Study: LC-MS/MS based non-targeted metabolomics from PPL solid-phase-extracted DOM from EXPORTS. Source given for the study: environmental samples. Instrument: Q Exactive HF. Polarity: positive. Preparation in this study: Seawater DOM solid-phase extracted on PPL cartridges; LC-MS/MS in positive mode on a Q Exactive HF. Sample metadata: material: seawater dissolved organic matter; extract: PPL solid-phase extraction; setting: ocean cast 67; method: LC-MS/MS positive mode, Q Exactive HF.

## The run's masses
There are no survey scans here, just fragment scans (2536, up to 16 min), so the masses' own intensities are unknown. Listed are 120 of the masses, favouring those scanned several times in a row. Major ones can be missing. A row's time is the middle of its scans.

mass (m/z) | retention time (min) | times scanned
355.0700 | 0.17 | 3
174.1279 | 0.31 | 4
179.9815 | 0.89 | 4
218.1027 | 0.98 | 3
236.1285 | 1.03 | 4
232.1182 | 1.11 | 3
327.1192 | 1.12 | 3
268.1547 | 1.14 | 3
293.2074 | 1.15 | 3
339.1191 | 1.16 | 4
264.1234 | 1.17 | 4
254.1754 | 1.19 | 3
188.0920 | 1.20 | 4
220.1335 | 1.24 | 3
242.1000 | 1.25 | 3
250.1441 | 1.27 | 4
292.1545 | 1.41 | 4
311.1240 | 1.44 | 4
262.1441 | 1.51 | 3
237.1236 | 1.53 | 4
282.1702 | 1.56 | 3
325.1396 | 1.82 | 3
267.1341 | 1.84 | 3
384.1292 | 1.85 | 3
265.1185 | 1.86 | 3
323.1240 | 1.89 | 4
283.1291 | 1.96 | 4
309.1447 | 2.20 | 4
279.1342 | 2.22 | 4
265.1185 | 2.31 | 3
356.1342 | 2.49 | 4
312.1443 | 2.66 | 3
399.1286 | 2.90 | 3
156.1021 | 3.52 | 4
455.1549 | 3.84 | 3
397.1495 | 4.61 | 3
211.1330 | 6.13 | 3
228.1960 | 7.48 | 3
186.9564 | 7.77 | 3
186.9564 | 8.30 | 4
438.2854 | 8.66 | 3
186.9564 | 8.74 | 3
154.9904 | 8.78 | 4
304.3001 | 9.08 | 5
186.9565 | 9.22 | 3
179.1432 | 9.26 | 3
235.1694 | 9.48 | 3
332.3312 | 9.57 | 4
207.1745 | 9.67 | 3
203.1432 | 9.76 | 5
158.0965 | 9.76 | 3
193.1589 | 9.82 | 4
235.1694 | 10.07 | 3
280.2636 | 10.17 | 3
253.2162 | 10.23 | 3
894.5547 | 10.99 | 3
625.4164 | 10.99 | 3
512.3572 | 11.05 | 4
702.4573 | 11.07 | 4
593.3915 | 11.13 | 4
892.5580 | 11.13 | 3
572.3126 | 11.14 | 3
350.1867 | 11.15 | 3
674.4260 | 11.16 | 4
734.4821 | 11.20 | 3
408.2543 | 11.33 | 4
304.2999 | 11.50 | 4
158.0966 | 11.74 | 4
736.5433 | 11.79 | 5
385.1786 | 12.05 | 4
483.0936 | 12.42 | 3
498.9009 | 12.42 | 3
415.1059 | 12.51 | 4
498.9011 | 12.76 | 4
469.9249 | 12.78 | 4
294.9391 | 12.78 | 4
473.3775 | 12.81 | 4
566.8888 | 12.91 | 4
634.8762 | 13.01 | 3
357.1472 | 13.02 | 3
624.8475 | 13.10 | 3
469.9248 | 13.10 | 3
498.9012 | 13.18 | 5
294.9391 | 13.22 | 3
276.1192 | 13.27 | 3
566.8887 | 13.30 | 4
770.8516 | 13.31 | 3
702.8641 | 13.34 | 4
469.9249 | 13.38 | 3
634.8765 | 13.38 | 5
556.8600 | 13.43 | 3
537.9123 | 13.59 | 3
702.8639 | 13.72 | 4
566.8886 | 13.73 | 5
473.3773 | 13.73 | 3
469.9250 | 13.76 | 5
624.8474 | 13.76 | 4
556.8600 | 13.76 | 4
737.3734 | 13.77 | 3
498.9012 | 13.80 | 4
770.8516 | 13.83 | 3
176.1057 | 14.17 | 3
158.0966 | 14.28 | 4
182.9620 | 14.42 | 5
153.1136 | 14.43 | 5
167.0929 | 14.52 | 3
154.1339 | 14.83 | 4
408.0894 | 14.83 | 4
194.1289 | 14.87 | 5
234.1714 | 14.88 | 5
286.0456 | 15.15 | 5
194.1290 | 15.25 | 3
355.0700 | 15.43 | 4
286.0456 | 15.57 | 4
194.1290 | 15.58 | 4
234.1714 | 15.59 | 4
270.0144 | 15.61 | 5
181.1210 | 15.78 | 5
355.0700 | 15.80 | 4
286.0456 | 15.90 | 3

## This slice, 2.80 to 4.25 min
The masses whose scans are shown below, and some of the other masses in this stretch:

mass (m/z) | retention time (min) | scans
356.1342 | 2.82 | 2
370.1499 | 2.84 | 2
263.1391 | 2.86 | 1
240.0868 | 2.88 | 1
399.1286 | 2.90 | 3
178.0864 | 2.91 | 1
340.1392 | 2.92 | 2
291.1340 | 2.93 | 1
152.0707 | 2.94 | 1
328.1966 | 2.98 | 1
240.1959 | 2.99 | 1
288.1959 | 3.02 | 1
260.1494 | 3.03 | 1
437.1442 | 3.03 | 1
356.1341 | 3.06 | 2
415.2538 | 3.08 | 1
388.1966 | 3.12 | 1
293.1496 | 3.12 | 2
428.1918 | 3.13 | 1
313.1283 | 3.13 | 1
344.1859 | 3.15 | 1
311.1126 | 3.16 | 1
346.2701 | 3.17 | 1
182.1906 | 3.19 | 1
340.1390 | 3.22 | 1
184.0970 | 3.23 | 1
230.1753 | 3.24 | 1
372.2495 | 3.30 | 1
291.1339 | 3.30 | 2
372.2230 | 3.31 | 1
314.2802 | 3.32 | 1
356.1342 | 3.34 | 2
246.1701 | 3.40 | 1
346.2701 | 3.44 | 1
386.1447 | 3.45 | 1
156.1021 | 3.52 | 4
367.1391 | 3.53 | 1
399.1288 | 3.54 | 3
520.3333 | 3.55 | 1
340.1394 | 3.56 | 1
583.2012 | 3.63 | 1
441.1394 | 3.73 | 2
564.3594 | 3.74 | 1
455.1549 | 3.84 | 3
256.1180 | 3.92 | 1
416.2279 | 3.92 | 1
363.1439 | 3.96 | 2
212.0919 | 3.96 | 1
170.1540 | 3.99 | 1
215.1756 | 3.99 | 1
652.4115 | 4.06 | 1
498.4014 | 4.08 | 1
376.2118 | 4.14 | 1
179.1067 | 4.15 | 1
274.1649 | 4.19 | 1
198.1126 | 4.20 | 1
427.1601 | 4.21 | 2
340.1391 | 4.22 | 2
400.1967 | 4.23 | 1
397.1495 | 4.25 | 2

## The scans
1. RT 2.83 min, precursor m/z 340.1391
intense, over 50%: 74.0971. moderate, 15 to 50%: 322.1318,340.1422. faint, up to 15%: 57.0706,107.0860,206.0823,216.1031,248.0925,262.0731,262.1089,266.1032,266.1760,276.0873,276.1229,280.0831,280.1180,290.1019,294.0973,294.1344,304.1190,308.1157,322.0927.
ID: Likely formula C16H21NO7 ([M+H]+, ion C16H22NO7+).
Assigned peaks:
  57.0706 = C4H9+
  74.0971 = C4H12N+
  107.0860 = C8H11+
  206.0823 = C11H12NO3+
  216.1031 = C13H14NO2+
  248.0925 = C13H14NO4+
  262.1089 = C14H16NO4+
  266.1032 = C13H16NO5+
  276.0873 = C14H14NO5+
  280.0831 = C13H14NO6+
  294.1344 = C15H20NO5+
  304.1190 = C16H18NO5+
  340.1422 = precursor

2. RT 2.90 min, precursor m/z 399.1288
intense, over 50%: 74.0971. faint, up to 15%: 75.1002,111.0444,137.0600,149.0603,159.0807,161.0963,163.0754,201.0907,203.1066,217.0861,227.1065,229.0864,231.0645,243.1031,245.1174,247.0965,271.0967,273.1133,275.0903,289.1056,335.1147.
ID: Likely formula C18H22O10 ([M+H]+, ion C18H23O10+).

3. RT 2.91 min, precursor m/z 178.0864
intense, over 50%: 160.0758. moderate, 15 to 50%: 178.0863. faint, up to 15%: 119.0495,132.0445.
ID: Composition C10H12NO2+; not identified further.
Structure candidates for C10H11NO2 [M+H]+, most likely first:
  2-oxo-N-(p-tolyl)propanamide, CC(=O)C(=O)Nc1ccc(C)cc1: 6%
  5-Hydroxytryptophol, OCCc1c[nH]c2ccc(O)cc12: 5%
  other: 89%
Assigned peaks:
  119.0495 = C8H7O+
  132.0445 = C8H6NO+
  160.0758 = C10H10NO+
  178.0863 = precursor

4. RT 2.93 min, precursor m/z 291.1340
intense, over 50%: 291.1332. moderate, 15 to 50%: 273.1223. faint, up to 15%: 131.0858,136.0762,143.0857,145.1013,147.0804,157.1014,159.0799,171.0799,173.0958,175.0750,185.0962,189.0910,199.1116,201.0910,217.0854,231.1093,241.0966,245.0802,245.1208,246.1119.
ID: By mass alone: 157.1014 C12H13+, 145.1013 C11H13+, 143.0857 C11H11+, 136.0762 C8H10NO+, 131.0858 C10H11+. Possible markers: 136.0762 (tyrosine immonium).

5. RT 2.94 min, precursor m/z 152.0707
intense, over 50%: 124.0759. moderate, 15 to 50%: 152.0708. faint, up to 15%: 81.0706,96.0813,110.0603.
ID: Composition C8H10NO2+; not identified further.
Assigned peaks:
  81.0706 = C6H9+
  96.0813 = C6H10N+
  110.0603 = C6H8NO+
  124.0759 = C7H10NO+
  152.0708 = precursor

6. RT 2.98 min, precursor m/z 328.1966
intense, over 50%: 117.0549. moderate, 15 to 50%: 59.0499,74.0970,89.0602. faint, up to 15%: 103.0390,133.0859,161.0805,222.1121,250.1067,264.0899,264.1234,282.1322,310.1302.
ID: Composition C13H30NO8+; not identified further. Class: Carboxylic acids and derivatives.
Assigned peaks:
  59.0499 = C3H7O+
  89.0602 = C4H9O2+
  103.0390 = C4H7O3+
  117.0549 = C5H9O3+
  133.0859 = C6H13O3+
  161.0805 = C7H13O4+

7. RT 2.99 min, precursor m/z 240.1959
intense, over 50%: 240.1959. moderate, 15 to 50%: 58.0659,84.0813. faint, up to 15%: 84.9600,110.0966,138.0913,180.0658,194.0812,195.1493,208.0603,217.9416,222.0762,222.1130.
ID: Ion formula probably C14H26NO2+.
Assigned peaks:
  58.0659 = C3H8N+
  84.0813 = C5H10N+
  110.0966 = C7H12N+
  138.0913 = C8H12NO+
  240.1959 = precursor

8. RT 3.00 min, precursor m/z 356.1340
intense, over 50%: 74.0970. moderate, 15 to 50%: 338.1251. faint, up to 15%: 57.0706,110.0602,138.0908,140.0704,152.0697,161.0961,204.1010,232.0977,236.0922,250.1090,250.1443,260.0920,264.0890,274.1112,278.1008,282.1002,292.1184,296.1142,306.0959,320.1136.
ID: Likely formula C16H21NO8 ([M+H]+, ion C16H22NO8+).
Assigned peaks:
  57.0706 = C4H9+
  74.0970 = C4H12N+
  110.0602 = C6H8NO+
  140.0704 = C7H10NO2+
  161.0961 = C11H13O+
  232.0977 = C13H14NO3+
  236.0922 = C12H14NO4+
  250.1090 = C13H16NO4+
  250.1443 = C14H20NO3+
  260.0920 = C14H14NO4+
  292.1184 = C15H18NO5+
  296.1142 = C14H18NO6+
  320.1136 = C16H18NO6+
  338.1251 = C16H20NO7+

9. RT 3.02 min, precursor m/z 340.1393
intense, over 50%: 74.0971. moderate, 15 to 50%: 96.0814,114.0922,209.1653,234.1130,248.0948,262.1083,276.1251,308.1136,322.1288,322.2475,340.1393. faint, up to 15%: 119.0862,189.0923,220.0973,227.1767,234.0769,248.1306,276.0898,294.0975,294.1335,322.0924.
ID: Ion formula probably C16H22NO7+.
Assigned peaks:
  74.0971 = C4H12N+
  96.0814 = C6H10N+
  114.0922 = C6H12NO+
  119.0862 = C9H11+
  189.0923 = C12H13O2+
  220.0973 = C12H14NO3+
  234.0769 = C12H12NO4+
  234.1130 = C13H16NO3+
  262.1083 = C14H16NO4+
  294.0975 = C14H16NO6+
  308.1136 = C15H18NO6+
  322.1288 = C16H20NO6+
  340.1393 = precursor

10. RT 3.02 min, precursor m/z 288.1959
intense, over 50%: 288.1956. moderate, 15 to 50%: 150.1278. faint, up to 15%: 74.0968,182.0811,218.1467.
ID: Composition C18H26NO2+; not identified further.
Assigned peaks:
  74.0968 = C4H12N+
  150.1278 = C10H16N+
  288.1956 = precursor

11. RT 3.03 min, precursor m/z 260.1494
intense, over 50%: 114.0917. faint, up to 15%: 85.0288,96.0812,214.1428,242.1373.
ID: Likely formula C12H21NO5 ([M+H]+, ion C12H22NO5+).
Structure candidates for C12H21NO5 [M+H]+, most likely first:
  6-(5-carboxypentylamino)-6-oxohexanoic acid, O=C(O)CCCCCNC(=O)CCCCC(=O)O: 46%
  6-(6-aminohexanoyloxy)-6-oxohexanoic acid, NCCCCCC(=O)OC(=O)CCCCC(=O)O: 7%
  other: 47%
Assigned peaks:
  85.0288 = C4H5O2+
  96.0812 = C6H10N+
  114.0917 = C6H12NO+

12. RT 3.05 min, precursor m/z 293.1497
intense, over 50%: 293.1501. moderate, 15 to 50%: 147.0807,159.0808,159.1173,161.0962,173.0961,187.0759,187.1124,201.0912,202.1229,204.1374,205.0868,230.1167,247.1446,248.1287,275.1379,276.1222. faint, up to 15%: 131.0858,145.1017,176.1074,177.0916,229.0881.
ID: Composition C15H21N2O4+; not identified further.
Structure candidates for C15H20N2O4 [M+H]+, most likely first:
  Bripiodionen, CC(C)C1OC(=C2C(=O)C(CC(N)=O)N=C2O)C=CC1C: 16%
  Epiderstatin, CC1CC(C)C(O)=NC1=CC(=O)CC1CC(=O)N=C(O)C1: 13%
  CC1CC(C)C(O)=C(C(=N)CC2CC(=O)NC(=O)C2)C1=O: 4%
  other: 67%
Assigned peaks:
  131.0858 = C10H11+
  145.1017 = C11H13+
  147.0807 = C10H11O+
  159.0808 = C11H11O+
  159.1173 = C12H15+
  161.0962 = C11H13O+
  173.0961 = C12H13O+
  176.1074 = C11H14NO+
  177.0916 = C11H13O2+
  187.0759 = C12H11O2+
  187.1124 = C13H15O+
  201.0912 = C13H13O2+
  202.1229 = C13H16NO+
  205.0868 = C12H13O3+
  247.1446 = C14H19N2O2+
  248.1287 = C14H18NO3+
  293.1501 = precursor

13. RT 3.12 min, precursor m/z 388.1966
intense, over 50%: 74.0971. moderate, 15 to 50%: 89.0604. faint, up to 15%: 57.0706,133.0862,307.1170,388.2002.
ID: Ranked ion formulas (unconfirmed): C18H30NO8+ 0.73. If C18H30NO8+: assigned ions: 133.0862 C6H13O3+, 89.0604 C4H9O2+, 57.0706 C4H9+.

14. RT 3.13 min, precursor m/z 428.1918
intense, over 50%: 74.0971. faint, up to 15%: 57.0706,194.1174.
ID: Ion formula probably C20H30NO9+. Another ion of the same compound would help confirm this.
Assigned peaks:
  57.0706 = C4H9+
  194.1174 = C11H16NO2+

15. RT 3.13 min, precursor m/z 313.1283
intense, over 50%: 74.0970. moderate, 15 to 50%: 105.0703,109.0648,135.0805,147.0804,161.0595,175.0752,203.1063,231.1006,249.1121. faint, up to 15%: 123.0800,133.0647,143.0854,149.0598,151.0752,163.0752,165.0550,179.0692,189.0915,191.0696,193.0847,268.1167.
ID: Ion formula probably C15H21O7+.
Assigned peaks:
  105.0703 = C8H9+
  109.0648 = C7H9O+
  123.0800 = C8H11O+
  133.0647 = C9H9O+
  135.0805 = C9H11O+
  143.0854 = C11H11+
  147.0804 = C10H11O+
  149.0598 = C9H9O2+
  151.0752 = C9H11O2+
  161.0595 = C10H9O2+
  163.0752 = C10H11O2+
  165.0550 = C9H9O3+
  175.0752 = C11H11O2+
  189.0915 = C12H13O2+
  249.1121 = C14H17O4+

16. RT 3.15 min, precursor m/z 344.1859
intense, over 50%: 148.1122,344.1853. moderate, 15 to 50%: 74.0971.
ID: Composition C20H26NO4+; not identified further.
Assigned peaks:
  74.0971 = C4H12N+
  148.1122 = C10H14N+
  344.1853 = precursor

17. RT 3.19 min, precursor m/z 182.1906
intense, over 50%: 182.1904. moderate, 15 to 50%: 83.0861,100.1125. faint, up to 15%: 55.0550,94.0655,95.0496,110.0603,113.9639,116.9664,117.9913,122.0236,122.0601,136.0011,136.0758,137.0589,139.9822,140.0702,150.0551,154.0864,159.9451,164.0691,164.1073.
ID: Composition C12H24N+; not identified further.
Assigned peaks:
  55.0550 = C4H7+
  83.0861 = C6H11+
  100.1125 = C6H14N+
  182.1904 = precursor

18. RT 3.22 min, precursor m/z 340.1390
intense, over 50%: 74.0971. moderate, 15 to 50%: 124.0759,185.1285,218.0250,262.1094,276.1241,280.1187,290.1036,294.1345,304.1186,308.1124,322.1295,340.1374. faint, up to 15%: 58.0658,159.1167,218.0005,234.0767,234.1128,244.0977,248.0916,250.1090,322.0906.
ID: Likely formula C16H21NO7 ([M+H]+, ion C16H22NO7+).
Assigned peaks:
  58.0658 = C3H8N+
  74.0971 = C4H12N+
  124.0759 = C7H10NO+
  159.1167 = C12H15+
  234.0767 = C12H12NO4+
  234.1128 = C13H16NO3+
  244.0977 = C14H14NO3+
  250.1090 = C13H16NO4+
  276.1241 = C15H18NO4+
  280.1187 = C14H18NO5+
  290.1036 = C15H16NO5+
  294.1345 = C15H20NO5+
  304.1186 = C16H18NO5+
  322.1295 = C16H20NO6+
  340.1374 = precursor

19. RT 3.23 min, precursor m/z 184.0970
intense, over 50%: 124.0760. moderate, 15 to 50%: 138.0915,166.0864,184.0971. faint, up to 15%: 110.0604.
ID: Likely formula C9H13NO3 ([M+H]+, ion C9H14NO3+).
Structure candidates for C9H13NO3 [M+H]+, most likely first:
  CC1(C)OC(=O)C2C(=O)NCCC21: 7%
  O=C(O)CC12CCCN1C(=O)CC2 (in silico): 4%
  other: 89%
Assigned peaks:
  110.0604 = C6H8NO+
  124.0760 = C7H10NO+
  138.0915 = C8H12NO+
  166.0864 = C9H12NO2+
  184.0971 = precursor

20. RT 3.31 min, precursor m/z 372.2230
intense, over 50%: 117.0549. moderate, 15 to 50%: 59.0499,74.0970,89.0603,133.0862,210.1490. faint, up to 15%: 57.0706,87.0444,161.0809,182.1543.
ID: Composition C15H34NO9+; not identified further. Class: Carboxylic acids and derivatives.
Assigned peaks:
  57.0706 = C4H9+
  59.0499 = C3H7O+
  87.0444 = C4H7O2+
  89.0603 = C4H9O2+
  117.0549 = C5H9O3+
  133.0862 = C6H13O3+
  161.0809 = C7H13O4+
  182.1543 = C11H20NO+
  210.1490 = C12H20NO2+

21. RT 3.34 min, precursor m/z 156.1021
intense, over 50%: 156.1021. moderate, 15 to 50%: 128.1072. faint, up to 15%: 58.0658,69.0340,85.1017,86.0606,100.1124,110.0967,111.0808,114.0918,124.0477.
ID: Composition C8H14NO2+; not identified further.
Assigned peaks:
  58.0658 = C3H8N+
  69.0340 = C4H5O+
  85.1017 = C6H13+
  86.0606 = C4H8NO+
  100.1124 = C6H14N+
  110.0967 = C7H12N+
  111.0808 = C7H11O+
  114.0918 = C6H12NO+
  128.1072 = C7H14NO+
  156.1021 = precursor

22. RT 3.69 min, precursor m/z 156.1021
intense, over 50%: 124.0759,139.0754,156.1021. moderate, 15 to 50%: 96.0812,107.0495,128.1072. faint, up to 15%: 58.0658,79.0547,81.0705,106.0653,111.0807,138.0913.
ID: Composition C8H14NO2+; not identified further.
Assigned peaks:
  58.0658 = C3H8N+
  79.0547 = C6H7+
  81.0705 = C6H9+
  96.0812 = C6H10N+
  106.0653 = C7H8N+
  107.0495 = C7H7O+
  111.0807 = C7H11O+
  124.0759 = C7H10NO+
  128.1072 = C7H14NO+
  138.0913 = C8H12NO+
  139.0754 = C8H11O2+
  156.1021 = precursor

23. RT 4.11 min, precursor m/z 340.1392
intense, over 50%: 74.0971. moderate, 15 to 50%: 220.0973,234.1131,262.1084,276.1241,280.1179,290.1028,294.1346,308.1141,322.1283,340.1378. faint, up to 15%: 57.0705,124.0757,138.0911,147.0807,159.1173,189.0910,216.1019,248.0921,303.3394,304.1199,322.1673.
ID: Composition C16H22NO7+; not identified further.
Assigned peaks:
  57.0705 = C4H9+
  74.0971 = C4H12N+
  124.0757 = C7H10NO+
  138.0911 = C8H12NO+
  147.0807 = C10H11O+
  159.1173 = C12H15+
  189.0910 = C12H13O2+
  216.1019 = C13H14NO2+
  220.0973 = C12H14NO3+
  234.1131 = C13H16NO3+
  248.0921 = C13H14NO4+
  262.1084 = C14H16NO4+
  276.1241 = C15H18NO4+
  290.1028 = C15H16NO5+
  294.1346 = C15H20NO5+
  304.1199 = C16H18NO5+
  308.1141 = C15H18NO6+
  340.1378 = precursor

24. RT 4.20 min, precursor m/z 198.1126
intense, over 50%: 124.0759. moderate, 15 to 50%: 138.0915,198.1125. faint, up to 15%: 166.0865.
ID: Likely formula C10H15NO3 ([M+H]+, ion C10H16NO3+).
Assigned peaks:
  124.0759 = C7H10NO+
  138.0915 = C8H12NO+
  166.0865 = C9H12NO2+
  198.1125 = precursor

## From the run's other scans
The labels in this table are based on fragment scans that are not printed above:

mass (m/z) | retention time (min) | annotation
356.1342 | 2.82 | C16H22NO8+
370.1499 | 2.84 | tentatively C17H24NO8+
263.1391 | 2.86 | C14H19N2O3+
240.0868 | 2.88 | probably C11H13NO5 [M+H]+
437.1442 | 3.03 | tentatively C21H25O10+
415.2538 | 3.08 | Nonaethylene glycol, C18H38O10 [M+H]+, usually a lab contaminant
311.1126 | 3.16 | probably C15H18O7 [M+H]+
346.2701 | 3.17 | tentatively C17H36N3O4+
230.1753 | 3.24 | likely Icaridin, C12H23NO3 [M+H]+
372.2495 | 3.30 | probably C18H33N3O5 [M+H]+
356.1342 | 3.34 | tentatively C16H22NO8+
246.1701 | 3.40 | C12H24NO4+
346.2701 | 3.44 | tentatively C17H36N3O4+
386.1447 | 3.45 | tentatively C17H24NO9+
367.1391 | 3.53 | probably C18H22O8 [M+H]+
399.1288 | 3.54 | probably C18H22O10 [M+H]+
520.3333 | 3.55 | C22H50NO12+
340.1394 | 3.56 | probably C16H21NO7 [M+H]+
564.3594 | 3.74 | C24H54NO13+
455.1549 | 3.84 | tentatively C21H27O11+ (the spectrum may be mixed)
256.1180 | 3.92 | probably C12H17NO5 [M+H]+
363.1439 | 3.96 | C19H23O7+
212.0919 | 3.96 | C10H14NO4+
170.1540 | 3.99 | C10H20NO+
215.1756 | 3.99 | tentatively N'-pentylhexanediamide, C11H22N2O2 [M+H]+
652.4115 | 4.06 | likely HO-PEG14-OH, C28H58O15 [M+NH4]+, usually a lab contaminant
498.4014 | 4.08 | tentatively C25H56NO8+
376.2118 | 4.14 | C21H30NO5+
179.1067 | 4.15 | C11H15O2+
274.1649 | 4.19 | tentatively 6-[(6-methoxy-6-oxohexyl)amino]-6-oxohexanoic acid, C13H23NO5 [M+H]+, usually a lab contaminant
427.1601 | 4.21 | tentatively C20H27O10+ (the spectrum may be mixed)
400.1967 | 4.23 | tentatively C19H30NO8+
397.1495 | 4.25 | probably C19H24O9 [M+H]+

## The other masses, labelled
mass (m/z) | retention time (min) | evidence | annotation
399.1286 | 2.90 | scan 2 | probably C18H22O10 [M+H]+
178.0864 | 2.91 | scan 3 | C10H12NO2+
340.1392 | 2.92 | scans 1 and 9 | probably C16H21NO7 [M+H]+
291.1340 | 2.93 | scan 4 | unlabelled
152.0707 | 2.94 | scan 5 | C8H10NO2+
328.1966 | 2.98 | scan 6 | C13H30NO8+
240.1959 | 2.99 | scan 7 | tentatively C14H26NO2+
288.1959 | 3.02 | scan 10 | C18H26NO2+
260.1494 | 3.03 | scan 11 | probably C12H21NO5 [M+H]+
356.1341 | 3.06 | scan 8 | probably C16H21NO8 [M+H]+
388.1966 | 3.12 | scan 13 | unlabelled
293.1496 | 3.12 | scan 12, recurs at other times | C15H21N2O4+ (perhaps background, or a peak's tail)
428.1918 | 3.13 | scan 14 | tentatively C20H30NO9+
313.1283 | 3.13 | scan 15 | tentatively C15H21O7+
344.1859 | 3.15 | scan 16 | C20H26NO4+
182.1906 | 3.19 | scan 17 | C12H24N+
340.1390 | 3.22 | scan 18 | probably C16H21NO7 [M+H]+
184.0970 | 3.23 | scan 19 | probably C9H13NO3 [M+H]+
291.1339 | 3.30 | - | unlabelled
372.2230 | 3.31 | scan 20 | C15H34NO9+
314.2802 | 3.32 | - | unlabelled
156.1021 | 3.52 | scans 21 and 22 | C8H14NO2+
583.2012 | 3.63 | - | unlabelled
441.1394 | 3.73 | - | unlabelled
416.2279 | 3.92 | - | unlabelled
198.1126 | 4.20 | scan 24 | probably C10H15NO3 [M+H]+
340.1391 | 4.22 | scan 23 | C16H22NO7+